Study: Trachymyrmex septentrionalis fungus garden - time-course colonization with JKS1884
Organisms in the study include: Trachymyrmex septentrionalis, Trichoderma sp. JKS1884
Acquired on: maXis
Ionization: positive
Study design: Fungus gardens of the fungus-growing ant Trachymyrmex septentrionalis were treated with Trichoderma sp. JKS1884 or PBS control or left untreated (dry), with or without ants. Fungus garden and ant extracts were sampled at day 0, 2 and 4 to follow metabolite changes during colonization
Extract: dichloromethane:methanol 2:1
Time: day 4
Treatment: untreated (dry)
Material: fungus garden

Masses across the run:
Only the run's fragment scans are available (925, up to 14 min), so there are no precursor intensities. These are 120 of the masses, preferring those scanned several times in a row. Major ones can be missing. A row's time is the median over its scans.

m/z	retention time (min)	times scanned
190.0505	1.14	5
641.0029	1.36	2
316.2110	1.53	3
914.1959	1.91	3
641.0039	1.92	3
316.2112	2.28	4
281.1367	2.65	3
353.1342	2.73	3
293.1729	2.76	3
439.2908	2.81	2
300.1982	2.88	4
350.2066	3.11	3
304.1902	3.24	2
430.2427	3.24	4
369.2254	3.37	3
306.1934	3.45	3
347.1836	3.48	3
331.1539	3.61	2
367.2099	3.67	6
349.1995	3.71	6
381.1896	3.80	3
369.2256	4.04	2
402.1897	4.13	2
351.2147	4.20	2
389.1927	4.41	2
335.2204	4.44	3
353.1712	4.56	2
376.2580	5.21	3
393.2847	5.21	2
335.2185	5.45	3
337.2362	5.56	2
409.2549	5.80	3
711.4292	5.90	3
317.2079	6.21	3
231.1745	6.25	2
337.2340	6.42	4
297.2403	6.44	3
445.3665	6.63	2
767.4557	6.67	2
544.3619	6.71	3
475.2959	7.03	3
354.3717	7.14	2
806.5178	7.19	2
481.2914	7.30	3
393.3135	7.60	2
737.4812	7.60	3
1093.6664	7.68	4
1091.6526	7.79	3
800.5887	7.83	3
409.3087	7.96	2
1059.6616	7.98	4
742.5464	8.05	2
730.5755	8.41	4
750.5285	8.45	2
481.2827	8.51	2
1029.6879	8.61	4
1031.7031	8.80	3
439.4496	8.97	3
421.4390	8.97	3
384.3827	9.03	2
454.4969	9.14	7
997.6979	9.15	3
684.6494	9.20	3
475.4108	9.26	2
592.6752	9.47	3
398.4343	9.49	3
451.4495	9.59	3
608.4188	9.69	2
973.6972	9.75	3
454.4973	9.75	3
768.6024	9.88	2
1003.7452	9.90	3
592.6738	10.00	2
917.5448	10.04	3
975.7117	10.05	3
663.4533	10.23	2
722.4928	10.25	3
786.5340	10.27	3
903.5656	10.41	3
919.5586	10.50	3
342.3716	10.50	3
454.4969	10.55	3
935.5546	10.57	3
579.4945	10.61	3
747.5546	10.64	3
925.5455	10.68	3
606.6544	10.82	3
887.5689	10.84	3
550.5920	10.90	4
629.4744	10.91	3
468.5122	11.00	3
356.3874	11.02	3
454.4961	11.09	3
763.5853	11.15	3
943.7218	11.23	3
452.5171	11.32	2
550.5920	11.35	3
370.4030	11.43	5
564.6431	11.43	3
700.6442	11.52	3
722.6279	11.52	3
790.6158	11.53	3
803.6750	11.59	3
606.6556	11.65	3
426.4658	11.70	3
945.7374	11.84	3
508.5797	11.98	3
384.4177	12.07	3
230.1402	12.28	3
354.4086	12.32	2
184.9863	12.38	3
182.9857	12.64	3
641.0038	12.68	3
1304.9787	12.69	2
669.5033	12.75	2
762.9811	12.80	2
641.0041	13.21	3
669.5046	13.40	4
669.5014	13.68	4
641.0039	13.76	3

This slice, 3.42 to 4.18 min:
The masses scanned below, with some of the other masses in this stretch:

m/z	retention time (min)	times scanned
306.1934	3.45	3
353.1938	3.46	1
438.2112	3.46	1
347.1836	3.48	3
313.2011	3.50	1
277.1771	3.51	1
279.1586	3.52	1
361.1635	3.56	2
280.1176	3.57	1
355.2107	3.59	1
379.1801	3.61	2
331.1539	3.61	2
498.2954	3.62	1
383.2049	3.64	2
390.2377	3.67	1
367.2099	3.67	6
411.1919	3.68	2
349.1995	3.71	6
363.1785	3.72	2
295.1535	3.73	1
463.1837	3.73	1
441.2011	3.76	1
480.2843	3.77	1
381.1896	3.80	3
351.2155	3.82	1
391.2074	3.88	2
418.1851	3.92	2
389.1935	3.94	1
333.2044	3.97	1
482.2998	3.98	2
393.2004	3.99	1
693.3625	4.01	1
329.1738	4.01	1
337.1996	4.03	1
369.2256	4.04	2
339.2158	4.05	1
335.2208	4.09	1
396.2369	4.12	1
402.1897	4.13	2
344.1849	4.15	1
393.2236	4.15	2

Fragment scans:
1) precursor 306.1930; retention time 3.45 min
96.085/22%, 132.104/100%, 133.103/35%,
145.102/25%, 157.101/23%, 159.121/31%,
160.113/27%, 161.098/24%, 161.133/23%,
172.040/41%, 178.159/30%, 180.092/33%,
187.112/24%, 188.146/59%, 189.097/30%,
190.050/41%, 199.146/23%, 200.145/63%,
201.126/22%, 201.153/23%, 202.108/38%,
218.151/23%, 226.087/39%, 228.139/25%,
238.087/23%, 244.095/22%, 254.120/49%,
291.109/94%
By mass alone: 161.133 C12H17+, 160.113 C11H14N+, 132.104 C6H14NO2+.

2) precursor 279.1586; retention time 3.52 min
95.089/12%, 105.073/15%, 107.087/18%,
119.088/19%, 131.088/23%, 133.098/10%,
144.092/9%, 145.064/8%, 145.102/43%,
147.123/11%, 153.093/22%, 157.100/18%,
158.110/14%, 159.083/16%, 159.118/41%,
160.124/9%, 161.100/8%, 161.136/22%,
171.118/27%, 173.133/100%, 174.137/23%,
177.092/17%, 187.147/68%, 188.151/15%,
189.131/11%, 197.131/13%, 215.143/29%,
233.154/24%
Likely formula C16H22O4 ([M+H]+, ion C16H23O4+).
Peak assignments:
233.154 = C15H21O2+ loss of CH2O2
215.143 = C15H19O+ loss of CH2O2 + H2O
177.092 = C11H13O2+
173.133 = C13H17+
171.118 = C13H15+
159.118 = C12H15+
158.110 = C12H14+•
153.093 = C9H13O2+
145.102 = C11H13+
107.087 = C8H11+

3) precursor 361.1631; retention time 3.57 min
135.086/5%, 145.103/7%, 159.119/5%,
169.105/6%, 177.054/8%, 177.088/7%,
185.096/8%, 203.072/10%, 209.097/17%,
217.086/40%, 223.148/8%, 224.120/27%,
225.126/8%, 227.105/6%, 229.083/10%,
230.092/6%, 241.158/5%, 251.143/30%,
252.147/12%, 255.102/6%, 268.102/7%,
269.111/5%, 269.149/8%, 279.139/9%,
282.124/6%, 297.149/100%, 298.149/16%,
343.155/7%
Likely formula C20H24O6 ([M+H]+, ion C20H25O6+).
Peak assignments:
343.155 = C20H23O5+ loss of H2O
297.149 = C19H21O3+ loss of CH2O2 + H2O
279.139 = C19H19O2+
255.102 = C16H15O3+
251.143 = C18H19O+
224.120 = C16H16O+•
223.148 = C17H19+
217.086 = C13H13O3+
209.097 = C15H13O+
203.072 = C12H11O3+
185.096 = C13H13O+
177.054 = C10H9O3+

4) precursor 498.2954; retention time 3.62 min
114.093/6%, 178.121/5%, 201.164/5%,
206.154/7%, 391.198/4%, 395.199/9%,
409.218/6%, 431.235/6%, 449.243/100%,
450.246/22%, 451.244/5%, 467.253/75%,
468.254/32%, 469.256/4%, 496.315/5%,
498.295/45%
Ion formula probably C28H40N3O5+.
Peak assignments:
498.295 = C28H40N3O5+ (precursor)
468.254 = C26H34N3O5+ loss of C2H6
467.253 = C27H35N2O5+ loss of CH5N
449.243 = C27H33N2O4+
431.235 = C27H31N2O3+
395.199 = C23H27N2O4+
206.154 = C13H20NO+
201.164 = C15H21+

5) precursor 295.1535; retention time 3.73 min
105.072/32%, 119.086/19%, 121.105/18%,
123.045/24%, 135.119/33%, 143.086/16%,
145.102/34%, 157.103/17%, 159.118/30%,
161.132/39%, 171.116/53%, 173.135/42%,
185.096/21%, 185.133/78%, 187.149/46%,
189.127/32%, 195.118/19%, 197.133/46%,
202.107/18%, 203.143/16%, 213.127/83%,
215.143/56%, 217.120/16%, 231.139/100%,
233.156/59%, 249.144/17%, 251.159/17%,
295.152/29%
Likely formula C16H22O5 ([M+H]+, ion C16H23O5+).
Peak assignments:
233.156 = C15H21O2+ loss of CH2O3
231.139 = C15H19O2+ loss of CH2O2 + H2O
215.143 = C15H19O+ loss of CH4O4
213.127 = C15H17O+
197.133 = C15H17+
195.118 = C15H15+
189.127 = C13H17O+
187.149 = C14H19+
185.133 = C14H17+
185.096 = C13H13O+
159.118 = C12H15+
157.103 = C12H13+
145.102 = C11H13+
143.086 = C11H11+
123.045 = C7H7O2+
119.086 = C9H11+
Ranked candidates for C16H22O5 [M+H]+:
Oidiolactone e, CC1(C(=O)O)CCCC2(C)C3CC(=O)OCC3(O)C=CC12, p=0.07
Oidiolactone F, CC1(C(=O)O)CCCC2(C)C1CC=C1COC(=O)CC12O, p=0.04
something else, p=0.89

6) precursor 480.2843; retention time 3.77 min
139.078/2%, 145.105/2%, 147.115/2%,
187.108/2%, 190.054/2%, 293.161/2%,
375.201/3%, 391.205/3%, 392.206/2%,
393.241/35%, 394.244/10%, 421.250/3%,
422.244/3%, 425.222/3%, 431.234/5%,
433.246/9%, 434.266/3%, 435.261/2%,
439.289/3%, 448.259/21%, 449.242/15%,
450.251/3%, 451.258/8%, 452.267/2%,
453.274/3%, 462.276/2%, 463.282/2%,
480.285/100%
Formula candidates: C29H36F2N3O+ 0.83. If right, neutral C29H35F2N3O, [M+H]+. If C29H36F2N3O+: assigned ions: 462.276 C29H34F2N3+, 453.274 C28H35F2N2O+, 451.258 C28H33F2N2O+, 449.242 C28H31F2N2O+, 448.259 C28H32F2N3+, 435.261 C28H33F2N2+, 433.246 C28H31F2N2+, 431.234 C28H29F2N2+, 422.244 C26H30F2N3+, 421.250 C27H31F2N2+, 393.241 C27H31F2+.

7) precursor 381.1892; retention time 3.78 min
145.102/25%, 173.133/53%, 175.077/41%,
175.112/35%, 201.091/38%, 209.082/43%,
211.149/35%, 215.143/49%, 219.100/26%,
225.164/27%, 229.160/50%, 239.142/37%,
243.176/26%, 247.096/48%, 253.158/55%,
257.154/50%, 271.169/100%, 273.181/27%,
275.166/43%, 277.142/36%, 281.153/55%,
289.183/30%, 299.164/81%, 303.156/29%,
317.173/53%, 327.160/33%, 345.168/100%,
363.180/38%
Likely formula C20H28O7 ([M+H]+, ion C20H29O7+).
Peak assignments:
363.180 = C20H27O6+ loss of H2O
327.160 = C20H23O4+ loss of 3 H2O
299.164 = C19H23O3+
289.183 = C18H25O3+ loss of C2H4O4
275.166 = C17H23O3+
271.169 = C18H23O2+
257.154 = C17H21O2+
243.176 = C17H23O+
229.160 = C16H21O+
225.164 = C17H21+
215.143 = C15H19O+
211.149 = C16H19+
209.082 = C11H13O4+
201.091 = C13H13O2+
175.112 = C12H15O+
175.077 = C11H11O2+
173.133 = C13H17+
145.102 = C11H13+

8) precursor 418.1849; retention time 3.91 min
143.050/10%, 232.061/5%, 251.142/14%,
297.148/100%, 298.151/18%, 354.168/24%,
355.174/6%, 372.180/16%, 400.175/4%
Ion formula probably C22H28NO7+. This scan alone may not settle the call.

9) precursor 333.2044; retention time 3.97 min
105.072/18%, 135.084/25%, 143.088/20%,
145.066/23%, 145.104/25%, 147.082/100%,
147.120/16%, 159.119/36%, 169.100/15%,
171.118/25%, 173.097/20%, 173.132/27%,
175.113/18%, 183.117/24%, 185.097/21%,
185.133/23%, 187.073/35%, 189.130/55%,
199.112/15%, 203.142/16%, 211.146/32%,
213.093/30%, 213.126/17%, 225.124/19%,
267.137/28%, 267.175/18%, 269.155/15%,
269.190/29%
Composition C20H29O4+; not identified further. This scan alone may not settle the call.

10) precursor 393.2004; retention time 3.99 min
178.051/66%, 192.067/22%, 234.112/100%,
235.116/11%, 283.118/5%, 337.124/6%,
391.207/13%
Ion formula probably C20H29N2O6+.
Peak assignments:
283.118 = C14H19O6+
234.112 = C13H16NO3+
192.067 = C10H10NO3+
178.051 = C9H8NO3+

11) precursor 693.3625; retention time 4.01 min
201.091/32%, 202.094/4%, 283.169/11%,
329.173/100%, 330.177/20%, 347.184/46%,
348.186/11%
Ion formula probably C40H53O10+. This ion alone may not settle the call.

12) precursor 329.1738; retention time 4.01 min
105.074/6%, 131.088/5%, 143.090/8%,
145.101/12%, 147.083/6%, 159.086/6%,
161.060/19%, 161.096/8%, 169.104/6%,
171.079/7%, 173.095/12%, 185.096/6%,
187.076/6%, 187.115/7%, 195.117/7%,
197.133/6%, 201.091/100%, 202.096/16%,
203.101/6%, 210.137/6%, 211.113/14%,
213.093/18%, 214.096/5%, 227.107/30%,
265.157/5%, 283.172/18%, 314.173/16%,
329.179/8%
Likely formula C20H24O4 ([M+H]+, ion C20H25O4+). Likely class: Prenol lipids.
Peak assignments:
329.179 = C20H25O4+ (precursor)
283.172 = C19H23O2+ loss of CH2O2
227.107 = C15H15O2+
213.093 = C14H13O2+
211.113 = C15H15O+
201.091 = C13H13O2+
197.133 = C15H17+
195.117 = C15H15+
187.076 = C12H11O2+
185.096 = C13H13O+
161.060 = C10H9O2+
Ranked candidates for C20H24O4 [M+H]+:
CC1OC(=O)c2cc3c(cc21)CCC1C(C)(C(=O)O)CCCC31C, p=0.10
something else, p=0.90

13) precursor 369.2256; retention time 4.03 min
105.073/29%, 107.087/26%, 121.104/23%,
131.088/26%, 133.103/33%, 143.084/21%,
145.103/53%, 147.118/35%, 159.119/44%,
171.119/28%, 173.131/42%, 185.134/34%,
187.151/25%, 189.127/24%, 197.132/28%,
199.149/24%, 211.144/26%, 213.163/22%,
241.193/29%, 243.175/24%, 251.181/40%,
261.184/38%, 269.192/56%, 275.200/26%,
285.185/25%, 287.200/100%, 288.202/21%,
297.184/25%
Ion formula probably C20H33O6+. This scan alone may not settle the call.

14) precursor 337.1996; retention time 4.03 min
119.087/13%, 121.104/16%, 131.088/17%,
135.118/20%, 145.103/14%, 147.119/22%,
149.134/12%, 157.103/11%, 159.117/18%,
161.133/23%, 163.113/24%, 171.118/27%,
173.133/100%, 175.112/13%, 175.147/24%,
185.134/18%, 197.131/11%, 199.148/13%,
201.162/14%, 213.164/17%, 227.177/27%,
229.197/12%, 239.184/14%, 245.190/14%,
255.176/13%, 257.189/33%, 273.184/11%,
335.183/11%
Likely formula C19H28O5 ([M+H]+, ion C19H29O5+).
Peak assignments:
255.176 = C18H23O+
245.190 = C17H25O+ loss of C2H4O4
229.197 = C17H25+
213.164 = C16H21+
185.134 = C14H17+
175.112 = C12H15O+
173.133 = C13H17+
171.118 = C13H15+
163.113 = C11H15O+
161.133 = C12H17+
159.117 = C12H15+
149.134 = C11H17+
135.118 = C10H15+

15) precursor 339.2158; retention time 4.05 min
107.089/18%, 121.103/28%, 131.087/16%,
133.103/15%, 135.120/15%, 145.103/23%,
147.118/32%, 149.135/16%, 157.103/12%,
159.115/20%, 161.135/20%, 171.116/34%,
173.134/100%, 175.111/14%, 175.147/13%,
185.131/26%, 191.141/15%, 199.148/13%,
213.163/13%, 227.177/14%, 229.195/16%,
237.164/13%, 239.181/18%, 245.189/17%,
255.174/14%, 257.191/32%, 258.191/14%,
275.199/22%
Likely formula C19H30O5 ([M+H]+, ion C19H31O5+).
Peak assignments:
257.191 = C18H25O+
255.174 = C18H23O+
239.181 = C18H23+
237.164 = C18H21+
229.195 = C17H25+
175.111 = C12H15O+
173.134 = C13H17+
147.118 = C11H15+
145.103 = C11H13+
133.103 = C10H13+
131.087 = C10H11+
121.103 = C9H13+

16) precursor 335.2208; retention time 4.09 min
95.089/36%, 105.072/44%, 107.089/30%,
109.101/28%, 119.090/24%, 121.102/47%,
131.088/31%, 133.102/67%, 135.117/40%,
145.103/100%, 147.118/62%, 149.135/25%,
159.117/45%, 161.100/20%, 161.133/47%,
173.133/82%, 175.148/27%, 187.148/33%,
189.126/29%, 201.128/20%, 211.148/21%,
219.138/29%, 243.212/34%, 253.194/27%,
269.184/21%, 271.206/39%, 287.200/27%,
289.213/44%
Likely formula C20H30O4 ([M+H]+, ion C20H31O4+).
Peak assignments:
287.200 = C19H27O2+ loss of CH4O2
271.206 = C19H27O+ loss of CH2O2 + H2O
243.212 = C18H27+ loss of C2H4O4
219.138 = C14H19O2+
201.128 = C14H17O+
175.148 = C13H19+
173.133 = C13H17+
161.133 = C12H17+
159.117 = C12H15+
147.118 = C11H15+
135.117 = C10H15+
133.102 = C10H13+
121.102 = C9H13+
109.101 = C8H13+

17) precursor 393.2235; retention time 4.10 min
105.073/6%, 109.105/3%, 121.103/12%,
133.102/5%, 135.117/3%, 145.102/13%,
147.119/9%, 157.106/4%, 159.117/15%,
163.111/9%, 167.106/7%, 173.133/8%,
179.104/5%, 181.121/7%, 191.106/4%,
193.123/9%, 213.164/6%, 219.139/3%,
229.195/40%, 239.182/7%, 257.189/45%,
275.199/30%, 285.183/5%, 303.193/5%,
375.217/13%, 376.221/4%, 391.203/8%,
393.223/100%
Mass differences fit H2O to 375.217. By mass alone: 173.133 C13H17+, 159.117 C12H15+, 145.102 C11H13+, 135.117 C10H15+, 133.102 C10H13+. Formula candidates: C20H34NaO6+ 0.18.

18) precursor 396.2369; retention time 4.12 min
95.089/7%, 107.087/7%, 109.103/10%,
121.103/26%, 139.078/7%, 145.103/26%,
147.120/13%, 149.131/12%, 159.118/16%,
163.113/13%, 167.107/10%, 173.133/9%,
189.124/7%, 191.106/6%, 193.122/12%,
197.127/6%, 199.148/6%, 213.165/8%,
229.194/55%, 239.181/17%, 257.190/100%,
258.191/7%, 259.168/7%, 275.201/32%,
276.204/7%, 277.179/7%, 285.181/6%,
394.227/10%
Ion formula probably C21H34NO6+.
Peak assignments:
275.201 = C18H27O2+
257.190 = C18H25O+
239.181 = C18H23+
213.165 = C16H21+
199.148 = C15H19+
193.122 = C12H17O2+
173.133 = C13H17+
167.107 = C10H15O2+
163.113 = C11H15O+
159.118 = C12H15+
145.103 = C11H13+
107.087 = C8H11+

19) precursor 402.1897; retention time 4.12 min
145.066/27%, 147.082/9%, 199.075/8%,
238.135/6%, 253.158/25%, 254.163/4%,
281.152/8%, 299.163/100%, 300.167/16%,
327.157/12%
Ion formula probably C22H28NO6+. This scan alone may not settle the call.

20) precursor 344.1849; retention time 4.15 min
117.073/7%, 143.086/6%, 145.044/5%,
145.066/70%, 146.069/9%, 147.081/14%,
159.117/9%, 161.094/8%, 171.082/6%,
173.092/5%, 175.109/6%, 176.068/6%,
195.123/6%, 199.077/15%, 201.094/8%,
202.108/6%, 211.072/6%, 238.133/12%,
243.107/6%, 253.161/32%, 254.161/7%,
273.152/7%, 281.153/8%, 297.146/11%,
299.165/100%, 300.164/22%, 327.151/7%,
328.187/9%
Composition C20H26NO4+; not identified further.
Peak assignments:
299.165 = C19H23O3+ loss of CH3NO
281.153 = C19H21O2+ loss of CH5NO2
253.161 = C18H21O+ loss of C2H5NO3
202.108 = C9H16NO4+
199.077 = C13H11O2+
171.082 = C12H11O+
159.117 = C12H15+
147.081 = C10H11O+
145.066 = C10H9O+
143.086 = C11H11+

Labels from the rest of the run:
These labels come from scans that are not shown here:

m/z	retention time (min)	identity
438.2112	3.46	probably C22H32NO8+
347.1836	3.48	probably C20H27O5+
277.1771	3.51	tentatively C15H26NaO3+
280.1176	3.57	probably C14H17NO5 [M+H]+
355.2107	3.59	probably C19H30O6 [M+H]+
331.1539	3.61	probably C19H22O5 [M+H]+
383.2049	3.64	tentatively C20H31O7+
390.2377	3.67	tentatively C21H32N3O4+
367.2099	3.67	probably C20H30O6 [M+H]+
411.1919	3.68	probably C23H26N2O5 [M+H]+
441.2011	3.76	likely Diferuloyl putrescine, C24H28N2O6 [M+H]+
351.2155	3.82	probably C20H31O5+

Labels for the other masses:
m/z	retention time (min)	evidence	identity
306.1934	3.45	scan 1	no label
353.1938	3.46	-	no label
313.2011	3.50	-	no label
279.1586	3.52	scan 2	probably C16H22O4 [M+H]+
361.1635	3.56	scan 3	probably C20H24O6 [M+H]+
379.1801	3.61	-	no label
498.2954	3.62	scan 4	tentatively C28H40N3O5+
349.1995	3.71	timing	probably [M+H-H2O]+ of the molecule that gives 367.2099 (C20H30O6)
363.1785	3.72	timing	probably [M+H-H2O]+ of the molecule that gives 381.1896 (C20H28O7)
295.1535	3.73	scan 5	probably C16H22O5 [M+H]+
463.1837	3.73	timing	probably [M+Na]+ of the molecule that gives 441.2011 (likely Diferuloyl putrescine)
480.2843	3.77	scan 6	no label
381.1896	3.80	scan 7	probably C20H28O7 [M+H]+
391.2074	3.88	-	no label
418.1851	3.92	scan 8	tentatively C22H28NO7+
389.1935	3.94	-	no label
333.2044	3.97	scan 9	probably C20H29O4+
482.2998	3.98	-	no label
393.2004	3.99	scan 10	tentatively C20H29N2O6+
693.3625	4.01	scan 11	tentatively C40H53O10+
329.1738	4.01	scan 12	probably C20H24O4 [M+H]+
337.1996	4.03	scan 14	probably C19H28O5 [M+H]+
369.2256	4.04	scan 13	tentatively C20H33O6+
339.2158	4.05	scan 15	probably C19H30O5 [M+H]+
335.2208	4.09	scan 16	probably C20H30O4 [M+H]+
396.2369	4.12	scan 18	tentatively C21H34NO6+
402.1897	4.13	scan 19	tentatively C22H28NO6+
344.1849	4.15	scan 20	C20H26NO4+
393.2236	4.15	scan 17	no label

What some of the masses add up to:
- At 3.67 min, 2 masses probably come from one molecule, C20H30O6: 367.2099 [M+H]+ and 349.1995 [M+H-H2O]+.
- At 3.76 min, 2 masses probably come from one molecule, likely Diferuloyl putrescine (C24H28N2O6): 441.2011 [M+H]+ and 463.1837 [M+Na]+.
- At 3.80 min, 2 masses probably come from one molecule, C20H28O7: 381.1896 [M+H]+ and 363.1785 [M+H-H2O]+.